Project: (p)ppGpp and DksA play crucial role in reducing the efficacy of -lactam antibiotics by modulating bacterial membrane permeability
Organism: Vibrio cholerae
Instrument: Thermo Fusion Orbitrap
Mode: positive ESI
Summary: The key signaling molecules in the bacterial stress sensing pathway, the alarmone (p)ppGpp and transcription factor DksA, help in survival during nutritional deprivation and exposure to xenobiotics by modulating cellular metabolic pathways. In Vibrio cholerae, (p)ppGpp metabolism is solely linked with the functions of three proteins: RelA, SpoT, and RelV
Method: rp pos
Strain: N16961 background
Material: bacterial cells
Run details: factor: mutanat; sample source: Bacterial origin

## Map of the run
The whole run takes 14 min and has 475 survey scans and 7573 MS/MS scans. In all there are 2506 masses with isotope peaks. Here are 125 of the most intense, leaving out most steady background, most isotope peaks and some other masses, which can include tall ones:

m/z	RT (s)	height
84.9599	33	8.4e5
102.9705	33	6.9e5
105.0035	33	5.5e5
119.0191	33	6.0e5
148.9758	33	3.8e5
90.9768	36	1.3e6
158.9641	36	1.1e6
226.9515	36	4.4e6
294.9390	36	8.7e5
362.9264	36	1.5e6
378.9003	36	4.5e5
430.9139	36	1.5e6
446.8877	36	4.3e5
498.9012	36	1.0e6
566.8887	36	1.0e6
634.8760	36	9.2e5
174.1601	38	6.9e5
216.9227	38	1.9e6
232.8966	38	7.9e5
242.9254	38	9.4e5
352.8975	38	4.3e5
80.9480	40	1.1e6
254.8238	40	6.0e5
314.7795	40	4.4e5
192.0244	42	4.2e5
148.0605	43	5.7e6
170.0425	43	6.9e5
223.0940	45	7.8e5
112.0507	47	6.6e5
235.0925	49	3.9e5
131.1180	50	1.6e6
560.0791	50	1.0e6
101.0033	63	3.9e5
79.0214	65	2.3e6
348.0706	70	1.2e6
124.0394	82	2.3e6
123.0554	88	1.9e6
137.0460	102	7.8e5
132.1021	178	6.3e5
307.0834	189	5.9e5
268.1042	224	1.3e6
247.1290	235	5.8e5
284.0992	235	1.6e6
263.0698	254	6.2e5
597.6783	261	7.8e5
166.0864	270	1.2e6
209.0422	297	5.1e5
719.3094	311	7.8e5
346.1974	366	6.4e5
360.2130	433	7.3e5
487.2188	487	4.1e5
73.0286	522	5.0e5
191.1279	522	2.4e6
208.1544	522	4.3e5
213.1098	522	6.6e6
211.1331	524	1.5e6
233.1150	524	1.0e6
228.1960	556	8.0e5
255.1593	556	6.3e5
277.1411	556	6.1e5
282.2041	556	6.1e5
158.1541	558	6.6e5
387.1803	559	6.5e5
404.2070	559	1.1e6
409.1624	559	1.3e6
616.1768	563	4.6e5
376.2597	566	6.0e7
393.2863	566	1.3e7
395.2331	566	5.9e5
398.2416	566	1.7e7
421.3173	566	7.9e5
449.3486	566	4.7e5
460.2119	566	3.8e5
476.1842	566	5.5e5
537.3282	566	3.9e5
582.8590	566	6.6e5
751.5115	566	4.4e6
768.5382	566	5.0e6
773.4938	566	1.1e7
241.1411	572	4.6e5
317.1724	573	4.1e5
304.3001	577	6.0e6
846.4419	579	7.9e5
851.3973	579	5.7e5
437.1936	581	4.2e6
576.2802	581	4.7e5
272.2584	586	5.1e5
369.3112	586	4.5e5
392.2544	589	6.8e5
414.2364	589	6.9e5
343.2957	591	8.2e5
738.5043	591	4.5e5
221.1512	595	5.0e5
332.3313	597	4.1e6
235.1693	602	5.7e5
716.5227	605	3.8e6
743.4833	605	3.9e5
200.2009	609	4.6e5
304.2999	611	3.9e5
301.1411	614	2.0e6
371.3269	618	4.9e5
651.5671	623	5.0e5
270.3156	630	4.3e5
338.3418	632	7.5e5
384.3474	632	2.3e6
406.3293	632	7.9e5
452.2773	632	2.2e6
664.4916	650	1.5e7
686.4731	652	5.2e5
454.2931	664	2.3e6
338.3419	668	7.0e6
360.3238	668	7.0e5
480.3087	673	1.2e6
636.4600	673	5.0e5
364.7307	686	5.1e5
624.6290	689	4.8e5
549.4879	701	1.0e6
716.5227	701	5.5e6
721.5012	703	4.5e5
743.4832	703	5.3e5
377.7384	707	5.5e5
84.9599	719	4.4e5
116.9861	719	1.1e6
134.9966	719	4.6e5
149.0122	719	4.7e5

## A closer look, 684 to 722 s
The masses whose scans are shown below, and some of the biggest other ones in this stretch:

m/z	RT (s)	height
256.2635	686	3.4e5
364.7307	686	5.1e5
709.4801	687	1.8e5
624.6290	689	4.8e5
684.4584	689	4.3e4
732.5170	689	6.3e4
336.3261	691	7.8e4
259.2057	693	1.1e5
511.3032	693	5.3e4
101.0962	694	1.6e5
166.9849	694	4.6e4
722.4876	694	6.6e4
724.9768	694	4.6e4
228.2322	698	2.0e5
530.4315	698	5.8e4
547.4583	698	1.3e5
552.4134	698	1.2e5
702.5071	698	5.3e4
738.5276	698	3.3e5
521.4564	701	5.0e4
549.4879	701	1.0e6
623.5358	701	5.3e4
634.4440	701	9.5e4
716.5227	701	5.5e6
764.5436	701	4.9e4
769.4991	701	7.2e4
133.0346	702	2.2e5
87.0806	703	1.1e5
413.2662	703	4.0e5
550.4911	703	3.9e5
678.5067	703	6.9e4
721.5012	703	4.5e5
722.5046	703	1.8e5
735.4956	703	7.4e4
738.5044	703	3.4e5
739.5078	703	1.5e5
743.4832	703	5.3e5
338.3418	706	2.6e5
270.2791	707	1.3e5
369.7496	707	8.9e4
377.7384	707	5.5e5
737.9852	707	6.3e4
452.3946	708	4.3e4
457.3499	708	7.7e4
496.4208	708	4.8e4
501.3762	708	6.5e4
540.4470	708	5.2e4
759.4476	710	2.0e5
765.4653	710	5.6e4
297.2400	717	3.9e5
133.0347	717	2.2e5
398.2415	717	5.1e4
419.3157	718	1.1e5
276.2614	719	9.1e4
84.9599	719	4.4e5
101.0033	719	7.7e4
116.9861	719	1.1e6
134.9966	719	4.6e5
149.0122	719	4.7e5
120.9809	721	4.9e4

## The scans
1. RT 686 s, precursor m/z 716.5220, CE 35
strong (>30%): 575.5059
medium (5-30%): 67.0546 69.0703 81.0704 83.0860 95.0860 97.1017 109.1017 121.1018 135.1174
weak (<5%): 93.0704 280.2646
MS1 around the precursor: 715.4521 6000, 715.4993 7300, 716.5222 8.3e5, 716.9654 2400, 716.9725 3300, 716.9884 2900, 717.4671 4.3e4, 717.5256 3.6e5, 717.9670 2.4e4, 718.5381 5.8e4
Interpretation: Lipid: PE 34:2 (C39H74NO8P, [M+H]+).

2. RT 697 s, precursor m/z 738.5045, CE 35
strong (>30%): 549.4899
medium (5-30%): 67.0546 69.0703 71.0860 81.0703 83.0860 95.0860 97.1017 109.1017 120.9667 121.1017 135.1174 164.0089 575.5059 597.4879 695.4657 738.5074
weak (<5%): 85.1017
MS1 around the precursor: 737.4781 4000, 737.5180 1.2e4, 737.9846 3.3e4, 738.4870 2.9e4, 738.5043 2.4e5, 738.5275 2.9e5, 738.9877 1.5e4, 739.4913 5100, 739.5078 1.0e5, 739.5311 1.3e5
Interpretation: Appears at about the same time as scan 1, and together they fit one molecule, C39H74NO8P, as [M+H]+ there and [M+Na]+ here. The ion is then C39H74NNaO8P+.

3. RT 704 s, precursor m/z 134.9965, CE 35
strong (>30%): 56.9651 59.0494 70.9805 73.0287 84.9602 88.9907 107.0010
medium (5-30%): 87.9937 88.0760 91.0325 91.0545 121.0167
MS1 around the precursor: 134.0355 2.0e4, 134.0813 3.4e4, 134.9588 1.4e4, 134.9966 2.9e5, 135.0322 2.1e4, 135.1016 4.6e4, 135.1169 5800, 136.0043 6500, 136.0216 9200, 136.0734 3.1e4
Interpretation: Likely metal adduct ion. (p = 0.85)

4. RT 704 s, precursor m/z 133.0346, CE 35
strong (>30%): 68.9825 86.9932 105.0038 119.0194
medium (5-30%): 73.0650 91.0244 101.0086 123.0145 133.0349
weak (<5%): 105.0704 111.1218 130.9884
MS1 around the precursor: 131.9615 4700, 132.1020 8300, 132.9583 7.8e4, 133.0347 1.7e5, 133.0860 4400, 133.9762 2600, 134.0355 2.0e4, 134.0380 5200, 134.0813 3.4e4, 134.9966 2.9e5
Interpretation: Probably not a sample metabolite as such: magnesium adduct ion, MgC3H9O4+. (p = 0.97)

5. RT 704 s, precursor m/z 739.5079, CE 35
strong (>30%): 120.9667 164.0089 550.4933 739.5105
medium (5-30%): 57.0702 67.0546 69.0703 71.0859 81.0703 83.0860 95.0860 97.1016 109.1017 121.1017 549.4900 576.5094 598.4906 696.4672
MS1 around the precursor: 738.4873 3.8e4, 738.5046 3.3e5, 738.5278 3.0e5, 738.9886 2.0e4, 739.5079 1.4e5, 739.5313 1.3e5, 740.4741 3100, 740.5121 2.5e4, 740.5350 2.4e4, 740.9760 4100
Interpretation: Ion formula C39H74NNaO8P+; adduct and structure open. The selected precursor is its M+1 isotope peak. The spectrum may be mixed.

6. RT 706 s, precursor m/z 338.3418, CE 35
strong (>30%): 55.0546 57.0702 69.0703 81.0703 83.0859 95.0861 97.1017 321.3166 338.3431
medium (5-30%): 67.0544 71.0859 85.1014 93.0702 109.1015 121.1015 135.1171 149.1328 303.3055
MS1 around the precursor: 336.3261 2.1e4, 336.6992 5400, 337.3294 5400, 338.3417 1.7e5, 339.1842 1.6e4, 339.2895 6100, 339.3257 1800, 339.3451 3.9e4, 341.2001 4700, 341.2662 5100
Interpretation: Precursor loses NH3 to 321.3166, H2O + NH3 to 303.3055. Peaks explained: 321.3166 C22H41O+, 97.1017 C7H13+, 95.0861 C7H11+, 83.0859 C6H11+, 69.0703 C5H9+, 57.0702 C4H9+. Likely formula C22H43NO ([M+H]+, ion C22H44NO+). (p = 0.92) Likely class: Fatty Acyls.

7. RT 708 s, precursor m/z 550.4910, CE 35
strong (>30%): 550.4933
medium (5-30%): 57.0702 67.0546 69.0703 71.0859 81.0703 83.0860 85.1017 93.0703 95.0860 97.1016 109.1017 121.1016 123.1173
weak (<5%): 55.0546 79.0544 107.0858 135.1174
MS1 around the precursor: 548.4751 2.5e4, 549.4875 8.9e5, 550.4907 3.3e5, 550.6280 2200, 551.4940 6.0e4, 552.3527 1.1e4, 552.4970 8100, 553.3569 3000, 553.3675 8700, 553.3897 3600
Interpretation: Best ion formula, uncertain: C35H65O4+.

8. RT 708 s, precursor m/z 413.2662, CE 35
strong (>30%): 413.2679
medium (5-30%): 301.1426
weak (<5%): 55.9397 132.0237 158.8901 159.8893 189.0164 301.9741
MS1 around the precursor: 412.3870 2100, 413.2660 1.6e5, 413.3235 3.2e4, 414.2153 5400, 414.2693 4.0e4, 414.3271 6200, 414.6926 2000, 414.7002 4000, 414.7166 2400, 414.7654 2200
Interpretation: [M+Na]+ of C24H38O4; a weak lead is Dioctyl Phthalate, CCCCCCCCOC(=O)c1ccccc1C(=O)OCCCCCCCC or something close to it. (p = 0.56) Likely class: Benzene and substituted derivatives.

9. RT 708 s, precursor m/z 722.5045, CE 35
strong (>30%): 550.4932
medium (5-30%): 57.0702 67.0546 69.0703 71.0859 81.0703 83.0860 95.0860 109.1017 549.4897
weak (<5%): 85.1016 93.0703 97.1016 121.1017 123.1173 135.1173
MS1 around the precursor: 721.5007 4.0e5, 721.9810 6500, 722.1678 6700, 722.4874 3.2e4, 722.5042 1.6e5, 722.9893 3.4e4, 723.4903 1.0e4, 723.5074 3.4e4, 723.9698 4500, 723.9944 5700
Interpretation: Ion formula C38H74O10P+; adduct and structure open. The selected precursor is its M+1 isotope peak.

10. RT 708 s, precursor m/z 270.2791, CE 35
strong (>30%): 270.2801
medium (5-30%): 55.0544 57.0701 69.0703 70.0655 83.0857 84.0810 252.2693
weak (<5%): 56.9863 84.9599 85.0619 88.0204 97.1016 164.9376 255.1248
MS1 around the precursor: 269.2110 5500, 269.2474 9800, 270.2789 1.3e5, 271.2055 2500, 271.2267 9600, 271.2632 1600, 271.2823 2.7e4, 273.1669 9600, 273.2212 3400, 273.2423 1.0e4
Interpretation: Assigned ions: 70.0655 C4H8N+, 69.0703 C5H9+. Ion formula C17H36NO+; adduct and structure open. (p = 1.00)

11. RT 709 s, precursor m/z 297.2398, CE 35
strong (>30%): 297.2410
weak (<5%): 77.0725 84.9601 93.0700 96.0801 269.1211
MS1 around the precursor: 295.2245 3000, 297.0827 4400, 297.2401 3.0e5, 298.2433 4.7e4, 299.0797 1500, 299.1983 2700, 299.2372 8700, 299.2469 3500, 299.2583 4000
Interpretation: Ion formula C16H34NaO3+; adduct and structure open. This ion alone may not settle the call.

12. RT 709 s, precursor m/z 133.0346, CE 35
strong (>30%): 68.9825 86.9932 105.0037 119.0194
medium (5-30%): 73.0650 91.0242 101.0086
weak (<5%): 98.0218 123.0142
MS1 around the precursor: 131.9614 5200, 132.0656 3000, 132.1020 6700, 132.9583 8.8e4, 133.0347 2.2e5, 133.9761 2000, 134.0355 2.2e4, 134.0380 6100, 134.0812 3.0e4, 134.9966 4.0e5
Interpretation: Probably not a sample metabolite as such: magnesium adduct ion, MgC3H9O4+. (p = 0.97)

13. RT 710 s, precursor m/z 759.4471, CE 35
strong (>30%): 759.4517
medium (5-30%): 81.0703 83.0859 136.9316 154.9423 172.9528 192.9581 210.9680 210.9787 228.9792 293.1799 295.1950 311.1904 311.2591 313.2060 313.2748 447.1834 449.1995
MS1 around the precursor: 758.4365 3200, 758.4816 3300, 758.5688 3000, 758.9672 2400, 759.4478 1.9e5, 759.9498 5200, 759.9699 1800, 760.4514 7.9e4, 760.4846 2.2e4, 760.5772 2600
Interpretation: Small ions: 83.0859 C6H11+, 81.0703 C6H9+. No formula scored well. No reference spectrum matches.

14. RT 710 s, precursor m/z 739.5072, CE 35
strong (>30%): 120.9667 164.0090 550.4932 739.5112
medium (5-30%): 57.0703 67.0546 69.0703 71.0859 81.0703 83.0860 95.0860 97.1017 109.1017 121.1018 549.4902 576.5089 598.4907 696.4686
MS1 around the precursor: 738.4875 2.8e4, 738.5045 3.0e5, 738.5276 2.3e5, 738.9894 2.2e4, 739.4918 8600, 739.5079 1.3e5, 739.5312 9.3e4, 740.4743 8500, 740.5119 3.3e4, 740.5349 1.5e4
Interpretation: Precursor loses C2H8NO4P to 598.4907. Ion formula C39H74NNaO8P+; adduct and structure open. The selected precursor is its M+1 isotope peak.

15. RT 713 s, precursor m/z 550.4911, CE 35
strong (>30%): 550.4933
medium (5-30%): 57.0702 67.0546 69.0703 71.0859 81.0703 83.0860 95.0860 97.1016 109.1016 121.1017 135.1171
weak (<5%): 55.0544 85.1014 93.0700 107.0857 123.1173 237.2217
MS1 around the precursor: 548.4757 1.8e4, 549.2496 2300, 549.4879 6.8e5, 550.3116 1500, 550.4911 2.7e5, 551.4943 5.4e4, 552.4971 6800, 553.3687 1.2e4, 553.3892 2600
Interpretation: Best ion formula, uncertain: C35H65O4+.

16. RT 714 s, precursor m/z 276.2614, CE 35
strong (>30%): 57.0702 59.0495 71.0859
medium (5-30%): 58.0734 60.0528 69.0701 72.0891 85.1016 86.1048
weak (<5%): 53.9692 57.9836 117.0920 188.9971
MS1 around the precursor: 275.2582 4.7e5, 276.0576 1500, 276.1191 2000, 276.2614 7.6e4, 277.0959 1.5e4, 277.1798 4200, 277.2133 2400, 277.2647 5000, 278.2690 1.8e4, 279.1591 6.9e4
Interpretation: Likely formula C16H34O3 ([M+H]+, ion C16H35O3+). The selected precursor is its M+1 isotope peak. (p = 0.92)

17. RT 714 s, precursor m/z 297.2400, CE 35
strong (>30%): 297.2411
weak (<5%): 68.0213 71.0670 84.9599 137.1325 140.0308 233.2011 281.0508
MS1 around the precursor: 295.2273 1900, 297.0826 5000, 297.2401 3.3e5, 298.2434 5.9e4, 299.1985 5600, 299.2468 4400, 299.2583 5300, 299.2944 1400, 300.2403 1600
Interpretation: Ion formula C16H34NaO3+; adduct and structure open. This ion alone may not settle the call.

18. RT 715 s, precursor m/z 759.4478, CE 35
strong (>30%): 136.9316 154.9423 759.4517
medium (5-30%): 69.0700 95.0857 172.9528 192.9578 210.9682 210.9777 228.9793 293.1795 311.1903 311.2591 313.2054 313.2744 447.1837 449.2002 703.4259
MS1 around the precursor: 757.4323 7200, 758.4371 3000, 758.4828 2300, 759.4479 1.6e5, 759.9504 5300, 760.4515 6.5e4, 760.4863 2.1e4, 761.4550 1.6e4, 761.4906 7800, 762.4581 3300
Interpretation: Small ions: 95.0857 C7H11+, 69.0700 C5H9+. No formula scored well. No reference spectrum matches.

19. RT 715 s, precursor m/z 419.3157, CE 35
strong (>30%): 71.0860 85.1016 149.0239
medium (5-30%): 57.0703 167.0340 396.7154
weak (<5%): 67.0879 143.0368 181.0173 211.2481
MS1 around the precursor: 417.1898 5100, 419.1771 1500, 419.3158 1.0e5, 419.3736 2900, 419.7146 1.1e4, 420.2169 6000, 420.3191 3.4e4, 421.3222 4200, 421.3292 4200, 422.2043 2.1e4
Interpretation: Tentative formulas, best first: C26H43O4+, score 0.84. Top candidate: [M+H]+ of C26H42O4. Under C26H43O4+: peaks explained: 149.0239 C8H5O3+, 85.1016 C6H13+, 71.0860 C5H11+. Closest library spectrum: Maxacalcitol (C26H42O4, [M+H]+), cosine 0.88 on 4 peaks; too weak to name it.

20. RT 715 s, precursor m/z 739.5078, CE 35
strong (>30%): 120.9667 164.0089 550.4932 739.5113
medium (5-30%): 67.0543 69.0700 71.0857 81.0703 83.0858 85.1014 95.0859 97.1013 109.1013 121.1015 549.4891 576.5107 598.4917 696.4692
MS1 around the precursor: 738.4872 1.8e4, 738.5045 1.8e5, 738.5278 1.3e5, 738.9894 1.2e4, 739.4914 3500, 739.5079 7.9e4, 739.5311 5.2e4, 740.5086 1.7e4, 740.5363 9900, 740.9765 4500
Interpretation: Precursor loses C2H8NO4P to 598.4917. Best ion formula, uncertain: C39H74NNaO8P+. The selected precursor is its M+1 isotope peak.

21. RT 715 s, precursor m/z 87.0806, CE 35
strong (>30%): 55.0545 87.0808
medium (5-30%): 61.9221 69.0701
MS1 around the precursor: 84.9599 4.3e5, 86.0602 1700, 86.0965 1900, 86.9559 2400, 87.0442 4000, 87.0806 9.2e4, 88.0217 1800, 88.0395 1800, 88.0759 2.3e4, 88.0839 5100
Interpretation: Precursor loses H2O to 69.0701, CH4O to 55.0545. Peaks explained: 69.0701 C5H9+, 55.0545 C4H7+. Likely formula C5H10O ([M+H]+, ion C5H11O+). (p = 0.77)

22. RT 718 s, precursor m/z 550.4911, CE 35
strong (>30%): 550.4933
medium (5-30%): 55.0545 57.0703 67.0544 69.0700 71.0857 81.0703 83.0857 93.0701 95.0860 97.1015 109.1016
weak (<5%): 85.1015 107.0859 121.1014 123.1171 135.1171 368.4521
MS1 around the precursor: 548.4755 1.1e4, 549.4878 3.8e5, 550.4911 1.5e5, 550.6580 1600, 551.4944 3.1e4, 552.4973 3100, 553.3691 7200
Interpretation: Best ion formula, uncertain: C35H65O4+.

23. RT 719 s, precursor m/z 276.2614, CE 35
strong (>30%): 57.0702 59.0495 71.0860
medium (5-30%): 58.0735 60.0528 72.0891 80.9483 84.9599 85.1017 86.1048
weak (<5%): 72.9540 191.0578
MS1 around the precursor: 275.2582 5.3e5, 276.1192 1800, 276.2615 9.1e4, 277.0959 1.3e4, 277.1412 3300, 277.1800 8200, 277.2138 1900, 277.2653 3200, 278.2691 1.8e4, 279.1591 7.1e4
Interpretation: Likely formula C16H34O3 ([M+H]+, ion C16H35O3+). The selected precursor is its M+1 isotope peak. (p = 0.92)

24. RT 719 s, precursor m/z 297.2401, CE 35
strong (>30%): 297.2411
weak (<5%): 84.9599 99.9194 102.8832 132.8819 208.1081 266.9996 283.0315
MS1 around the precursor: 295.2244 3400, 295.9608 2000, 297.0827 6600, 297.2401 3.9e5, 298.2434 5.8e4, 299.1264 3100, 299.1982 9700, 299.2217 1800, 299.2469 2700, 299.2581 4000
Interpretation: Likely siloxane background ion. A better scan would help confirm this. (p = 0.93)

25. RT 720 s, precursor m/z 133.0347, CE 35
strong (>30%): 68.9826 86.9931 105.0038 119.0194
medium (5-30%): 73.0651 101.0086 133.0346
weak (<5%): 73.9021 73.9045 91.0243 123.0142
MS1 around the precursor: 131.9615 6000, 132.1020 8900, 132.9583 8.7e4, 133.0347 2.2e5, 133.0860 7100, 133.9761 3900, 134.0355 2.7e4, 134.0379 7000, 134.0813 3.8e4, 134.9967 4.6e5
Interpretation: Probably not a sample metabolite as such: magnesium adduct ion, MgC3H9O4+. (p = 0.97)

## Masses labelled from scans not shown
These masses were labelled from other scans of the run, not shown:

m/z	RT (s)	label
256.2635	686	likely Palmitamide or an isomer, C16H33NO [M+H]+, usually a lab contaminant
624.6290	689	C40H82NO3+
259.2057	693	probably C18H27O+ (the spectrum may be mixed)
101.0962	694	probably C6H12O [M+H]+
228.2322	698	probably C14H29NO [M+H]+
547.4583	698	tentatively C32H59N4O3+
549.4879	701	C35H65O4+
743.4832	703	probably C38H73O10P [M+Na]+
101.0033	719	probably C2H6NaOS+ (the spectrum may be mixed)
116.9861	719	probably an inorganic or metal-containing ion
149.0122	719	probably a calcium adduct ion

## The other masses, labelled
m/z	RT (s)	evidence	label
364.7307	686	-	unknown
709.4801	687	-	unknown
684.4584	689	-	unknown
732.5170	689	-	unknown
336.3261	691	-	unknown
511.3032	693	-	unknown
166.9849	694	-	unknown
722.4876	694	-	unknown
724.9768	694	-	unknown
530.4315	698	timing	probably [M+H]+ of the molecule that gives 547.4583 (tentatively C32H55N3O3)
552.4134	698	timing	probably [M+Na]+ of the molecule that gives 547.4583 (tentatively C32H55N3O3)
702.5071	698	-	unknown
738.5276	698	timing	probably [M+NH4]+ of the molecule that gives 743.4832 (C38H73O10P)
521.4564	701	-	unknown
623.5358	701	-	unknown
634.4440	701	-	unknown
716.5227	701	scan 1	PE 34:2, C39H74NO8P [M+H]+
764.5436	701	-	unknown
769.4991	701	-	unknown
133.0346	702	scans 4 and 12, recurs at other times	probably a magnesium adduct ion (perhaps background, or a peak's tail)
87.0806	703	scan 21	probably C5H10O [M+H]+
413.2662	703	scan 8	tentatively Dioctyl Phthalate or an isomer, C24H38O4 [M+Na]+, usually a lab contaminant
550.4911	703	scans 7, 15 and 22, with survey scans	probably an isotope peak of 549.4879
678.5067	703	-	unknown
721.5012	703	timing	probably [M+H]+ of the molecule that gives 743.4832 (C38H73O10P)
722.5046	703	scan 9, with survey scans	probably an isotope peak of 721.5012
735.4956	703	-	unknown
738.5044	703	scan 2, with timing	probably [M+Na]+ of the molecule that gives 716.5227 (PE 34:2)
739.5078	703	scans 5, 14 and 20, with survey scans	probably an isotope peak of 738.5044
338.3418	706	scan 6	probably C22H43NO [M+H]+
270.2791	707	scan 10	C17H36NO+
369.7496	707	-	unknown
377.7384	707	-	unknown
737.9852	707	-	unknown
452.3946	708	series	likely an ethoxylated polymer, in a series 44.026 Da apart in neutral mass
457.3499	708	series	likely an ethoxylated polymer, in a series 44.026 Da apart in neutral mass
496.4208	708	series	likely an ethoxylated polymer, in a series 44.026 Da apart in neutral mass
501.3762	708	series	likely an ethoxylated polymer, in a series 44.026 Da apart in neutral mass
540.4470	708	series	likely an ethoxylated polymer, in a series 44.026 Da apart in neutral mass
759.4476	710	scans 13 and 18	unknown
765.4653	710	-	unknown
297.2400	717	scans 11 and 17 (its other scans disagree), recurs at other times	probably C16H34NaO3+ (perhaps background, or a peak's tail)
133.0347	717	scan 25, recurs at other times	probably a magnesium adduct ion (perhaps background, or a peak's tail)
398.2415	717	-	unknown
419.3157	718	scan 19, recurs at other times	unknown (perhaps background, or a peak's tail)
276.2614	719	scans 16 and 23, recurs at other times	perhaps an isotope peak of C16H35O3+ (perhaps background, or a peak's tail)
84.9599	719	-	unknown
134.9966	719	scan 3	probably a metal adduct ion
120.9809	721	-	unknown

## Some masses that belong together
- At 698 s, 3 masses probably come from one molecule, C32H55N3O3: 547.4583 [M+NH4]+, 530.4315 [M+H]+ and 552.4134 [M+Na]+.
- At 701 s, 2 masses probably come from one molecule, PE 34:2 (C39H74NO8P): 716.5227 [M+H]+ and 738.5044 [M+Na]+.
- At 703 s, 3 masses probably come from one molecule, C38H73O10P: 743.4832 [M+Na]+, 721.5012 [M+H]+ and 738.5276 [M+NH4]+.